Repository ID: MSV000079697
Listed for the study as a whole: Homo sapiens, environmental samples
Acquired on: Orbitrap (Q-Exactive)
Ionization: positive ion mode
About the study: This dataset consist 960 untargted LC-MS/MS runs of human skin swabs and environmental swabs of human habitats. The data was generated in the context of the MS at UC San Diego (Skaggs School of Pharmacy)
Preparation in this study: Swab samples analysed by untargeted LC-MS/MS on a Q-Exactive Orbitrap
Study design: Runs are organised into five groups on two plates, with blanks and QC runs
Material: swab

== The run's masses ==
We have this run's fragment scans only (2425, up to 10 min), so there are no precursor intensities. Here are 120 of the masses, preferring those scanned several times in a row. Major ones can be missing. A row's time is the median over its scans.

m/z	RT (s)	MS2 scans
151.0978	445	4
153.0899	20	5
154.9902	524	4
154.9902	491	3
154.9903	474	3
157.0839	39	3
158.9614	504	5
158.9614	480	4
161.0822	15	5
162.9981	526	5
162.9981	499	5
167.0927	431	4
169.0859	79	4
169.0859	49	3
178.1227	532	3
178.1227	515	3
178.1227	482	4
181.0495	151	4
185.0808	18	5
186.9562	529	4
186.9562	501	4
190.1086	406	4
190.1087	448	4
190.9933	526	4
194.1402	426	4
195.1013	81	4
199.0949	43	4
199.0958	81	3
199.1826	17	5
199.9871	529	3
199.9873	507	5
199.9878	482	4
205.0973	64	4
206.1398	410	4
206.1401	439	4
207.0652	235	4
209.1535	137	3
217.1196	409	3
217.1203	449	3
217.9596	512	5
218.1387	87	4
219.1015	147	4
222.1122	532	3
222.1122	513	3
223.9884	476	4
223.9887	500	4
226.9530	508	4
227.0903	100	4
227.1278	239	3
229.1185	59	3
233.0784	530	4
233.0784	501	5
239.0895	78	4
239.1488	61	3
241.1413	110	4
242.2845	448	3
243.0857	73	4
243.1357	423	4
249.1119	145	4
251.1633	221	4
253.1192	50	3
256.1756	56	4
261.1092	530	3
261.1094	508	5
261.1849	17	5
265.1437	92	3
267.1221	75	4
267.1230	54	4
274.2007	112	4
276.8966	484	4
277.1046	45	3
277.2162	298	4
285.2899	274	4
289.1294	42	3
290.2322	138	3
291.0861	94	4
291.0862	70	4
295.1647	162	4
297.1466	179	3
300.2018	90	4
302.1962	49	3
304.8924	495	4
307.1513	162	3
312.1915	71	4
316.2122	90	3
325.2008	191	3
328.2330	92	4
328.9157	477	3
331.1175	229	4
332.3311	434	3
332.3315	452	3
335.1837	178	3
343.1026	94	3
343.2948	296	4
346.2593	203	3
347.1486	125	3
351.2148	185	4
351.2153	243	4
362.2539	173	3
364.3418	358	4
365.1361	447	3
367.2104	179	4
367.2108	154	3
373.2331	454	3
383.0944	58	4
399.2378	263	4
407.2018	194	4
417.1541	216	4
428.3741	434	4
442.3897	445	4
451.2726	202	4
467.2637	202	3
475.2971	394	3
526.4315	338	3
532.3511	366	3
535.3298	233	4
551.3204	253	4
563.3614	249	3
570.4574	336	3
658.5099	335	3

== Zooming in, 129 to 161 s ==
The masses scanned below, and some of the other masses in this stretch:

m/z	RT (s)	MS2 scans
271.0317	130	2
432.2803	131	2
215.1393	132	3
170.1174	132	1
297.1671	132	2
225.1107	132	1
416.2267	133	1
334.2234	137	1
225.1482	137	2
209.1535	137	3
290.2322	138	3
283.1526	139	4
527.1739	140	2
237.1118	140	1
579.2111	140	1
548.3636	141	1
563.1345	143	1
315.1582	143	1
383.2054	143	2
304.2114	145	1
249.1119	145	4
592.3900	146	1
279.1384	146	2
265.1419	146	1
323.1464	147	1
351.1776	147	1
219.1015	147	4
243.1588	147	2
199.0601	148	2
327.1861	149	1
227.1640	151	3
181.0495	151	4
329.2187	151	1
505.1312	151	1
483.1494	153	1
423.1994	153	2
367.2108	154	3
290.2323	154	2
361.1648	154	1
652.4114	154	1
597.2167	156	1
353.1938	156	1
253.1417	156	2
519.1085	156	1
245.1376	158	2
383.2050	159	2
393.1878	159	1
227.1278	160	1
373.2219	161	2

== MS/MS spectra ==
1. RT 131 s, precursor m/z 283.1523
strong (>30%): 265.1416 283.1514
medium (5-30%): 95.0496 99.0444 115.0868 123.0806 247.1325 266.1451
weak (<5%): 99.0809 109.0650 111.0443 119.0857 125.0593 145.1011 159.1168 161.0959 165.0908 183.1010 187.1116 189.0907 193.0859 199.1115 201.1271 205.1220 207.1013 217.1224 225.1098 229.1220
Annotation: Mass differences fit H2O to 265.1416, 2 H2O to 247.1325, 3 H2O to 229.1220. By mass alone: 159.1168 C12H15+, 145.1011 C11H13+, 119.0857 C9H11+, 115.0868 C5H11N2O+, 111.0443 C6H7O2+, 109.0650 C7H9O+, 99.0809 C6H11O+, 99.0444 C5H7O2+.

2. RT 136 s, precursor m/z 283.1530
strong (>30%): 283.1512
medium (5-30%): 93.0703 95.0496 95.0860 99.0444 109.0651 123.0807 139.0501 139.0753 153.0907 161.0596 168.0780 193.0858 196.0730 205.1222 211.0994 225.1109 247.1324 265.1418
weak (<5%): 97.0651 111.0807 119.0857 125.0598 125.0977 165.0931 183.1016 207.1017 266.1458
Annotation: C13H24NaO5+; most likely C13H24O5 as [M+Na]+. No structure assigned.
Peak assignments:
  93.0703 C7H9+
  95.0496 C6H7O+
  95.0860 C7H11+
  97.0651 C6H9O+
  99.0444 C5H7O2+
  109.0651 C7H9O+
  111.0807 C7H11O+
  119.0857 C9H11+
  125.0598 C7H9O2+
  139.0753 C8H11O2+
  153.0907 C9H13O2+
  183.1016 C10H15O3+
  205.1222 C13H17O2+
  225.1109 C10H18NaO4+ loss of C3H6O
  265.1418 C13H22NaO4+ loss of H2O
  283.1512 C13H24NaO5+ precursor

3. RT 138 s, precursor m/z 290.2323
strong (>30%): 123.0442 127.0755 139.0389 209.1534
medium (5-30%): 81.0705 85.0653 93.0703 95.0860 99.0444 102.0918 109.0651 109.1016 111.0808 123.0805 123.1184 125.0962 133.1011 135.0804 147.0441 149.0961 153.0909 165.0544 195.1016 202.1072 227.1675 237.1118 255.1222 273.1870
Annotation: C15H32NO4+; most likely C15H31NO4 as [M+H]+. No structure assigned. A better scan would help confirm this.
Peak assignments:
  81.0705 C6H9+
  85.0653 C5H9O+
  93.0703 C7H9+
  95.0860 C7H11+
  99.0444 C5H7O2+
  102.0918 C5H12NO+
  109.0651 C7H9O+
  109.1016 C8H13+
  111.0808 C7H11O+
  123.0442 C7H7O2+
  127.0755 C7H11O2+
  133.1011 C10H13+
  135.0804 C9H11O+
  149.0961 C10H13O+
  153.0909 C9H13O2+
  209.1534 C13H21O2+

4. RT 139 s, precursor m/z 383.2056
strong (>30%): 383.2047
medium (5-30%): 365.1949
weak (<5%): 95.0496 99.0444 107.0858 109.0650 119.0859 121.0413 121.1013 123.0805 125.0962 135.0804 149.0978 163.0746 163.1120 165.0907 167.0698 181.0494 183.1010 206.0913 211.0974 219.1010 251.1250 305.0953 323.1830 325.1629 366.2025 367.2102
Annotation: Best ion formula, uncertain: C18H32NaO7+. A better scan would help confirm this.
Peak assignments:
  95.0496 C6H7O+
  99.0444 C5H7O2+
  107.0858 C8H11+
  109.0650 C7H9O+
  119.0859 C9H11+
  121.1013 C9H13+
  135.0804 C9H11O+
  163.0746 C10H11O2+
  163.1120 C11H15O+
  165.0907 C10H13O2+
  167.0698 C9H11O3+
  181.0494 C9H9O4+
  183.1010 C10H15O3+
  211.0974 C11H15O4+
  251.1250 C12H20NaO4+
  323.1830 C16H28NaO5+ loss of C2H4O2
  325.1629 C15H26NaO6+ loss of C3H6O
  365.1949 C18H30NaO6+ loss of H2O
  383.2047 C18H32NaO7+ precursor

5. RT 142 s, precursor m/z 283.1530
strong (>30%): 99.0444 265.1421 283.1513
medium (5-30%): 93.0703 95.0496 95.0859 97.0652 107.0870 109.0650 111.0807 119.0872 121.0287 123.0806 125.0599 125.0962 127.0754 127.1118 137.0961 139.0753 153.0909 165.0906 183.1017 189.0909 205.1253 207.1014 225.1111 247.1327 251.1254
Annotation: Mass differences fit H2O to 265.1421, 2 H2O to 247.1327, C6H10O4 to 137.0961. By mass alone: 137.0961 C9H13O+, 127.1118 C8H15O+, 127.0754 C7H11O2+, 125.0599 C7H9O2+, 111.0807 C7H11O+, 109.0650 C7H9O+, 99.0444 C5H7O2+, 97.0652 C6H9O+, 95.0859 C7H11+, 95.0496 C6H7O+, 93.0703 C7H9+.

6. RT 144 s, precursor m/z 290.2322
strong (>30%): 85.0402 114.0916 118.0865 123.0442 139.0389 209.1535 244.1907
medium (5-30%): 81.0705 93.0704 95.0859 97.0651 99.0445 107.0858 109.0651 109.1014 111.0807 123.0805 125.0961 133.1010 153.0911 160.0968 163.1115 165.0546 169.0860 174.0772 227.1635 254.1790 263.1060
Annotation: Best ion formula, uncertain: C15H32NO4+.
Peak assignments:
  81.0705 C6H9+
  93.0704 C7H9+
  95.0859 C7H11+
  97.0651 C6H9O+
  99.0445 C5H7O2+
  107.0858 C8H11+
  109.0651 C7H9O+
  109.1014 C8H13+
  111.0807 C7H11O+
  123.0442 C7H7O2+
  133.1010 C10H13+
  153.0911 C9H13O2+
  160.0968 C7H14NO3+
  209.1535 C13H21O2+
  227.1635 C13H23O3+
  244.1907 C13H26NO3+ loss of C2H6O

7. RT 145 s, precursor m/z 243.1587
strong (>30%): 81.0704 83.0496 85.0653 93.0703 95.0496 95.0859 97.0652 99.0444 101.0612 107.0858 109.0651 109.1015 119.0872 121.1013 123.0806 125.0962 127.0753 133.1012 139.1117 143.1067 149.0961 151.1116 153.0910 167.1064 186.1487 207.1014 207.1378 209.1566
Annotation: C13H23O4+; most likely C13H22O4 as [M+H]+. No structure assigned.
Peak assignments:
  81.0704 C6H9+
  83.0496 C5H7O+
  85.0653 C5H9O+
  93.0703 C7H9+
  95.0496 C6H7O+
  95.0859 C7H11+
  97.0652 C6H9O+
  99.0444 C5H7O2+
  107.0858 C8H11+
  109.0651 C7H9O+
  109.1015 C8H13+
  121.1013 C9H13+
  127.0753 C7H11O2+
  133.1012 C10H13+
  139.1117 C9H15O+
  143.1067 C8H15O2+
  149.0961 C10H13O+
  151.1116 C10H15O+ loss of C3H8O3
  153.0910 C9H13O2+ loss of C4H10O2
  167.1064 C10H15O2+ loss of C3H8O2
  207.1378 C13H19O2+ loss of 2 H2O

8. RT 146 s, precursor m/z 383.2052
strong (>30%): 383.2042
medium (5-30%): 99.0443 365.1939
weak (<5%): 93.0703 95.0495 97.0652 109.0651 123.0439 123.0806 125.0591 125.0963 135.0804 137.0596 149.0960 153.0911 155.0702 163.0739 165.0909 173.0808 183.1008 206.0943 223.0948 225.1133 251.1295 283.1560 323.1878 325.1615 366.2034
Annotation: Best ion formula, uncertain: C18H32NaO7+. A better scan would help confirm this.
Peak assignments:
  93.0703 C7H9+
  95.0495 C6H7O+
  97.0652 C6H9O+
  99.0443 C5H7O2+
  109.0651 C7H9O+
  123.0439 C7H7O2+
  125.0591 C7H9O2+
  135.0804 C9H11O+
  137.0596 C8H9O2+
  149.0960 C10H13O+
  153.0911 C9H13O2+
  155.0702 C8H11O3+
  163.0739 C8H12NaO2+
  165.0909 C10H13O2+
  173.0808 C8H13O4+
  183.1008 C10H15O3+
  206.0943 C12H14O3+•
  223.0948 C10H16NaO4+
  225.1133 C12H17O4+
  325.1615 C15H26NaO6+ loss of C3H6O
  365.1939 C18H30NaO6+ loss of H2O
  383.2042 C18H32NaO7+ precursor

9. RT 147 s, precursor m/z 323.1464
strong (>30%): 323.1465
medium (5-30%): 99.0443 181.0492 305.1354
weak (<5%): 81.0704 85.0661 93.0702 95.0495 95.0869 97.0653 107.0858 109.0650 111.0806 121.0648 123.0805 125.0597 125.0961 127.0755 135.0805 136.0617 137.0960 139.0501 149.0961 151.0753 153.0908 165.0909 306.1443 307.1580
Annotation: C15H24NaO6+; most likely C15H24O6 as [M+Na]+. No structure assigned.
Peak assignments:
  81.0704 C6H9+
  93.0702 C7H9+
  95.0495 C6H7O+
  97.0653 C6H9O+
  99.0443 C5H7O2+
  107.0858 C8H11+
  109.0650 C7H9O+
  111.0806 C7H11O+
  121.0648 C8H9O+
  125.0597 C7H9O2+
  127.0755 C7H11O2+
  135.0805 C9H11O+
  137.0960 C9H13O+
  149.0961 C10H13O+
  151.0753 C9H11O2+
  153.0908 C9H13O2+
  165.0909 C10H13O2+
  181.0492 C9H9O4+
  305.1354 C15H22NaO5+ loss of H2O
  306.1443 C15H23NaO5+•
  323.1465 C15H24NaO6+ precursor

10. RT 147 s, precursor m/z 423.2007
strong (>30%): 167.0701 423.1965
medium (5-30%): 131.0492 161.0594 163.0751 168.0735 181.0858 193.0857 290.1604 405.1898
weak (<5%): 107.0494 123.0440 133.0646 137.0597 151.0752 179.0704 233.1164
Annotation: [M+H]+ of C22H30O8; best candidate, uncertain: 5,5'-Dimethoxysecoisolariciresinol, COc1cc(CC(CO)C(CO)Cc2cc(OC)c(O)c(OC)c2)cc(OC)c1O.
Candidates for C22H30O8 [M+H]+, with the chance of each:
  5,5'-Dimethoxysecoisolariciresinol, COc1cc(CC(CO)C(CO)Cc2cc(OC)c(O)c(OC)c2)cc(OC)c1O (0.54)
  COc1cc(CC(O)C(O)CC(O)CCc2cc(OC)c(O)c(OC)c2)ccc1O (0.04)
  other (0.42)
Peak assignments:
  107.0494 C7H7O+
  123.0440 C7H7O2+
  131.0492 C9H7O+
  133.0646 C9H9O+
  137.0597 C8H9O2+
  151.0752 C9H11O2+
  161.0594 C10H9O2+
  163.0751 C10H11O2+
  167.0701 C9H11O3+
  179.0704 C10H11O3+
  181.0858 C10H13O3+
  193.0857 C11H13O3+
  233.1164 C14H17O3+
  405.1898 C22H29O7+ loss of H2O

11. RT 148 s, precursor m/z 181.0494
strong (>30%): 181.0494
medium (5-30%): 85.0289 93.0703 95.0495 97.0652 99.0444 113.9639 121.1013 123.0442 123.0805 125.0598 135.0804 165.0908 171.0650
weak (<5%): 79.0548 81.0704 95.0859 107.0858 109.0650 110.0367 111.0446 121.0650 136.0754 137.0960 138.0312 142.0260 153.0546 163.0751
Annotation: The ion is C9H9O4+.

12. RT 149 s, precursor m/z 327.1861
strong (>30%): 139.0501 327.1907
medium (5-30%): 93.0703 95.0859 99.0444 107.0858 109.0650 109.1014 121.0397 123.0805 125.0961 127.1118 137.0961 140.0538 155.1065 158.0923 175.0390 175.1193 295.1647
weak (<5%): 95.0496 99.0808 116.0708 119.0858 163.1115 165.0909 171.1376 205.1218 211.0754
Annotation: By mass alone: 158.0923 C6H12N3O2+, 139.0501 C6H7N2O2+, 127.1118 C8H15O+, 109.1014 C8H13+, 109.0650 C7H9O+, 107.0858 C8H11+, 99.0444 C5H7O2+, 95.0859 C7H11+, 93.0703 C7H9+.

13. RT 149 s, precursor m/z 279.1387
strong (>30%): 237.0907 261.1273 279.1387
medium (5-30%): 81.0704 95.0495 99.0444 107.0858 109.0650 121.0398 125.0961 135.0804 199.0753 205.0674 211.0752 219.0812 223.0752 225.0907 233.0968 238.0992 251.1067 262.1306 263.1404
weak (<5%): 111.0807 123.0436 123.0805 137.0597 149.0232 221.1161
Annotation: C19H19O2+; most likely C19H18O2 as [M+H]+. No structure assigned.
Candidates for C19H18O2 [M+H]+, with the chance of each:
  Oc1ccc2cc1-c1cc(ccc1O)CCC=CC=CC2 (0.25)
  other (0.75)
Peak assignments:
  81.0704 C6H9+
  95.0495 C6H7O+
  99.0444 C5H7O2+
  107.0858 C8H11+
  109.0650 C7H9O+
  111.0807 C7H11O+
  123.0436 C7H7O2+
  135.0804 C9H11O+
  137.0597 C8H9O2+
  199.0753 C13H11O2+ loss of C6H8
  211.0752 C14H11O2+ loss of C5H8
  219.0812 C16H11O+ loss of C3H8O
  223.0752 C15H11O2+ loss of C4H8
  225.0907 C15H13O2+ loss of C4H6
  233.0968 C17H13O+ loss of C2H6O
  237.0907 C16H13O2+ loss of C3H6
  238.0992 C16H14O2+•
  251.1067 C17H15O2+ loss of C2H4
  261.1273 C19H17O+ loss of H2O
  279.1387 C19H19O2+ precursor

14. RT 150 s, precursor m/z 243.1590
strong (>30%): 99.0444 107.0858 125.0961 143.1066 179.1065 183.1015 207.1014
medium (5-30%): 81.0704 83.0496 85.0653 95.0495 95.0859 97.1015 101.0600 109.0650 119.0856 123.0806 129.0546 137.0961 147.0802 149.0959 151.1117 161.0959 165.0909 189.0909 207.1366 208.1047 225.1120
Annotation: C13H23O4+; most likely C13H22O4 as [M+H]+. No structure assigned.
Peak assignments:
  81.0704 C6H9+
  83.0496 C5H7O+
  85.0653 C5H9O+
  95.0495 C6H7O+
  95.0859 C7H11+
  97.1015 C7H13+
  99.0444 C5H7O2+
  101.0600 C5H9O2+
  107.0858 C8H11+
  109.0650 C7H9O+
  119.0856 C9H11+
  129.0546 C6H9O3+
  137.0961 C9H13O+
  143.1066 C8H15O2+
  147.0802 C10H11O+
  149.0959 C10H13O+
  151.1117 C10H15O+ loss of C3H8O3
  161.0959 C11H13O+
  165.0909 C10H13O2+
  179.1065 C11H15O2+
  183.1015 C10H15O3+ loss of C3H8O

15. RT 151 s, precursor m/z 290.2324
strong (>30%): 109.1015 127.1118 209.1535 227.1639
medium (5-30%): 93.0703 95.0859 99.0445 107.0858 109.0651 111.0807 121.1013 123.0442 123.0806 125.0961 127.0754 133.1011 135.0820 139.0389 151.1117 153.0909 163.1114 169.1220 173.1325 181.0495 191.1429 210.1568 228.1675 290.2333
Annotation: C15H32NO4+; most likely C15H28O4 as [M+NH4]+. No structure assigned.
Peak assignments:
  93.0703 C7H9+
  95.0859 C7H11+
  99.0445 C5H7O2+
  107.0858 C8H11+
  109.0651 C7H9O+
  109.1015 C8H13+
  111.0807 C7H11O+
  121.1013 C9H13+
  123.0442 C7H7O2+
  127.0754 C7H11O2+
  127.1118 C8H15O+
  133.1011 C10H13+
  151.1117 C10H15O+
  153.0909 C9H13O2+
  173.1325 C13H17+
  191.1429 C13H19O+
  209.1535 C13H21O2+
  227.1639 C13H23O3+
  290.2333 C15H32NO4+ precursor

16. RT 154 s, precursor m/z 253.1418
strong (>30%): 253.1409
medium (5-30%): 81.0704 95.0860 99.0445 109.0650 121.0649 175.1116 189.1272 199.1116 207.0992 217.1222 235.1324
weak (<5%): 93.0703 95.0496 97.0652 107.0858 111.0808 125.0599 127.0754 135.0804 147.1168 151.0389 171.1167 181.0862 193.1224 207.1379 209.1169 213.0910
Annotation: Best ion formula, uncertain: C12H22NaO4+. The call may need more than this one scan.
Peak assignments:
  81.0704 C6H9+
  93.0703 C7H9+
  95.0496 C6H7O+
  95.0860 C7H11+
  97.0652 C6H9O+
  99.0445 C5H7O2+
  107.0858 C8H11+
  109.0650 C7H9O+
  111.0808 C7H11O+
  121.0649 C8H9O+
  125.0599 C7H9O2+
  127.0754 C7H11O2+
  135.0804 C9H11O+
  147.1168 C11H15+
  175.1116 C12H15O+
  193.1224 C12H17O2+
  207.0992 C10H16NaO3+ loss of C2H6O
  253.1409 C12H22NaO4+ precursor

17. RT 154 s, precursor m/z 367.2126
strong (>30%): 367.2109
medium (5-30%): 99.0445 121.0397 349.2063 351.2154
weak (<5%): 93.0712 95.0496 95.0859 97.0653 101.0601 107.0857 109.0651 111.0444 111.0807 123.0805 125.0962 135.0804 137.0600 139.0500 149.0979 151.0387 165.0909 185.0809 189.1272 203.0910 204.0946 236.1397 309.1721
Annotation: Best ion formula, uncertain: C20H31O6+.
Peak assignments:
  95.0496 C6H7O+
  95.0859 C7H11+
  97.0653 C6H9O+
  99.0445 C5H7O2+
  101.0601 C5H9O2+
  107.0857 C8H11+
  109.0651 C7H9O+
  111.0444 C6H7O2+
  111.0807 C7H11O+
  135.0804 C9H11O+
  137.0600 C8H9O2+
  151.0387 C8H7O3+
  165.0909 C10H13O2+
  185.0809 C9H13O4+
  189.1272 C13H17O+
  203.0910 C9H15O5+
  367.2109 C20H31O6+ precursor

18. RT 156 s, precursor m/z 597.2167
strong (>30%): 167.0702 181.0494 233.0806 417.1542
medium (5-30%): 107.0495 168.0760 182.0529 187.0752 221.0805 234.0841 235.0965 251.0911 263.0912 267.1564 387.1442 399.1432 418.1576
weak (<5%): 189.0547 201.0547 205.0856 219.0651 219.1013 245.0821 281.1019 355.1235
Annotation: Tentatively COc1cc(C(=O)C2COC(c3cc(OC)c(OC4OC(CO)C(O)C(O)C4O)c(OC)c3)C2CO)cc(OC)c1O or a related isomer (C28H36O14, [M+H]+). Likely class: Lignan glycosides.
Peak assignments:
  107.0495 C7H7O+
  167.0702 C9H11O3+
  181.0494 C9H9O4+
  187.0752 C12H11O2+
  189.0547 C11H9O3+
  201.0547 C12H9O3+
  205.0856 C12H13O3+
  219.0651 C12H11O4+
  219.1013 C13H15O3+
  221.0805 C12H13O4+
  233.0806 C13H13O4+
  235.0965 C13H15O4+
  251.0911 C13H15O5+
  263.0912 C14H15O5+
  281.1019 C14H17O6+
  355.1235 C13H23O11+
  387.1442 C21H23O7+
  399.1432 C22H23O7+
  417.1542 C22H25O8+

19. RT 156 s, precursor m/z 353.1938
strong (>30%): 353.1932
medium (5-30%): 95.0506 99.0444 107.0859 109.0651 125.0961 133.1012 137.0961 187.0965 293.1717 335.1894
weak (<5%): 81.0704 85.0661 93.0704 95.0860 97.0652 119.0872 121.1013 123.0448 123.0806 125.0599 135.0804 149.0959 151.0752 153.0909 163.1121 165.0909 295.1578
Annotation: Best ion formula, uncertain: C17H30NaO6+. The call may need more than this one scan.
Peak assignments:
  81.0704 C6H9+
  93.0704 C7H9+
  95.0860 C7H11+
  97.0652 C6H9O+
  99.0444 C5H7O2+
  107.0859 C8H11+
  109.0651 C7H9O+
  121.1013 C9H13+
  123.0448 C7H7O2+
  125.0599 C7H9O2+
  133.1012 C10H13+
  135.0804 C9H11O+
  137.0961 C9H13O+
  149.0959 C10H13O+
  151.0752 C9H11O2+
  153.0909 C9H13O2+
  163.1121 C11H15O+
  165.0909 C10H13O2+
  187.0965 C9H15O4+
  293.1717 C15H26NaO4+ loss of C2H4O2
  353.1932 C17H30NaO6+ precursor

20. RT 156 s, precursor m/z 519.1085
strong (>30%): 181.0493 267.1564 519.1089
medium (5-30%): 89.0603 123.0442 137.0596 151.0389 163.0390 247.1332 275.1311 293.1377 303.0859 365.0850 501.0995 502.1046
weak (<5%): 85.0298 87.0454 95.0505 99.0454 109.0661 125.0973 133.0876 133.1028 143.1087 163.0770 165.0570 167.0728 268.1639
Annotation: C22H24NaO13+; most likely C22H24O13 as [M+Na]+. No structure assigned.
Peak assignments:
  89.0603 C4H9O2+
  123.0442 C7H7O2+
  137.0596 C8H9O2+
  151.0389 C8H7O3+
  163.0390 C9H7O3+
  181.0493 C9H9O4+
  247.1332 C15H19O3+
  293.1377 C16H21O5+
  303.0859 C16H15O6+
  365.0850 C15H18NaO9+
  501.0995 C22H22NaO12+ loss of H2O
  519.1089 C22H24NaO13+ precursor

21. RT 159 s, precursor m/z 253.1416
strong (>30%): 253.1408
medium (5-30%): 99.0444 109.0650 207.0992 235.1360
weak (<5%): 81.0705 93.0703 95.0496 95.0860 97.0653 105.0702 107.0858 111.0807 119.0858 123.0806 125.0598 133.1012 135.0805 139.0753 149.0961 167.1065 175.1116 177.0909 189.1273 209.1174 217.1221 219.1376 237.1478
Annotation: Best ion formula, uncertain: C12H22NaO4+. The call may need more than this one scan.
Peak assignments:
  81.0705 C6H9+
  93.0703 C7H9+
  95.0496 C6H7O+
  95.0860 C7H11+
  97.0653 C6H9O+
  99.0444 C5H7O2+
  105.0702 C8H9+
  107.0858 C8H11+
  109.0650 C7H9O+
  111.0807 C7H11O+
  119.0858 C9H11+
  125.0598 C7H9O2+
  133.1012 C10H13+
  135.0805 C9H11O+
  139.0753 C8H11O2+
  149.0961 C10H13O+
  167.1065 C10H15O2+
  175.1116 C12H15O+
  207.0992 C10H16NaO3+ loss of C2H6O
  253.1408 C12H22NaO4+ precursor

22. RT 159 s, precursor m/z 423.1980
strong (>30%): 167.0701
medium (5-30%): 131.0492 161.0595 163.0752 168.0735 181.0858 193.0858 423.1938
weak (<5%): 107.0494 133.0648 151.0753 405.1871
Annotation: Formula candidates: C17H31N2O10+, score 0.56; C26H31O3S+, score 0.16. The first would be C17H30N2O10 as [M+H]+. If C17H31N2O10+: fragment formulas: 405.1871 C17H29N2O9+, 193.0858 C11H13O3+, 181.0858 C10H13O3+, 167.0701 C9H11O3+, 163.0752 C10H11O2+, 161.0595 C10H9O2+, 151.0753 C9H11O2+, 133.0648 C9H9O+, 131.0492 C9H7O+, 107.0494 C7H7O+.

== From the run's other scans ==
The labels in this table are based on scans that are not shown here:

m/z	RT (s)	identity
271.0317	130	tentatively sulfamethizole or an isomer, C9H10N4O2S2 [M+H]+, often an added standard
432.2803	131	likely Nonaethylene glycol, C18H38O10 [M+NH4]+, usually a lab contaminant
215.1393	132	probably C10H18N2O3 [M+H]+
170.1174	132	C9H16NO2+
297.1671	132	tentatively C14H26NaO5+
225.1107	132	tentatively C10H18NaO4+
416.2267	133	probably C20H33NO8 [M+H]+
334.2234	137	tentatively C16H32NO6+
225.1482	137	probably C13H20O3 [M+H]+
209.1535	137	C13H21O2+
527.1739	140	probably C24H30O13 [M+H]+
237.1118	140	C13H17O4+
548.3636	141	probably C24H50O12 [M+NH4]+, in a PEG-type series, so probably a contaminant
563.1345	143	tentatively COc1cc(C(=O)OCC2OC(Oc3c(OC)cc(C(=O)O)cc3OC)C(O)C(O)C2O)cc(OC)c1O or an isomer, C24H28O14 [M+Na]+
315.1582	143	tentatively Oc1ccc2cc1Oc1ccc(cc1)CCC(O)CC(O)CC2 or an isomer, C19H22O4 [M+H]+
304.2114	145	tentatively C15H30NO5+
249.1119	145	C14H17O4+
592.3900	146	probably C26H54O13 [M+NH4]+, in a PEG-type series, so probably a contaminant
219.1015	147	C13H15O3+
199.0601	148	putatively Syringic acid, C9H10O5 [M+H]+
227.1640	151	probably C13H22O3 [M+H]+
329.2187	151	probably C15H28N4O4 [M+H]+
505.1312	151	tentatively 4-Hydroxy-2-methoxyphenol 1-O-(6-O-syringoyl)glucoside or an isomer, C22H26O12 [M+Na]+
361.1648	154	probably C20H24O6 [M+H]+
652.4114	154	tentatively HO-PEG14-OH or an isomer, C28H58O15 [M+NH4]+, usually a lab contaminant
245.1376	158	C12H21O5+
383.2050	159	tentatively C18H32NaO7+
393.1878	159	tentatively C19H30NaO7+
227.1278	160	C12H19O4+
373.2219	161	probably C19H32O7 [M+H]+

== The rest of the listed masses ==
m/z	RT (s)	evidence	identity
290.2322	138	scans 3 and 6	probably C15H31NO4 [M+H]+
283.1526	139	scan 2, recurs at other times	probably C13H24O5 [M+Na]+ (perhaps background, or a peak's tail)
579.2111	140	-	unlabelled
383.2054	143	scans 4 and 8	tentatively C18H32NaO7+
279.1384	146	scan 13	probably C19H18O2 [M+H]+
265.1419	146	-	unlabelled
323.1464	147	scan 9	probably C15H24O6 [M+Na]+
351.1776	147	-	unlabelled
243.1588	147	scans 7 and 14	probably C13H22O4 [M+H]+
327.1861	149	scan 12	unlabelled
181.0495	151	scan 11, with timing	probably [M+H-H2O]+ of the molecule that gives 199.0601 (putatively Syringic acid)
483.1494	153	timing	probably [M+H]+ of the molecule that gives 505.1312 (C22H26O12)
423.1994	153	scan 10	tentatively 5,5'-Dimethoxysecoisolariciresinol, C22H30O8 [M+H]+
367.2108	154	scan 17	tentatively C20H31O6+
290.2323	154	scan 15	probably C15H28O4 [M+NH4]+
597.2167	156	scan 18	tentatively COc1cc(C(=O)C2COC(c3cc(OC)c(OC4OC(CO)C(O)C(O)C4O)c(OC)c3)C2CO)cc(OC)c1O or an isomer, C28H36O14 [M+H]+
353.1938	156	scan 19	tentatively C17H30NaO6+
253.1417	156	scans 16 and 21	tentatively C12H22NaO4+
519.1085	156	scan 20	probably C22H24O13 [M+Na]+

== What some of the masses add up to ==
- At 148 s, 2 masses probably come from one molecule, putatively Syringic acid (C9H10O5): 199.0601 [M+H]+ and 181.0495 [M+H-H2O]+.
- At 151 s, 2 masses probably come from one molecule, tentatively 4-Hydroxy-2-methoxyphenol 1-O-(6-O-syringoyl)glucoside or an isomer (C22H26O12): 505.1312 [M+Na]+ and 483.1494 [M+H]+.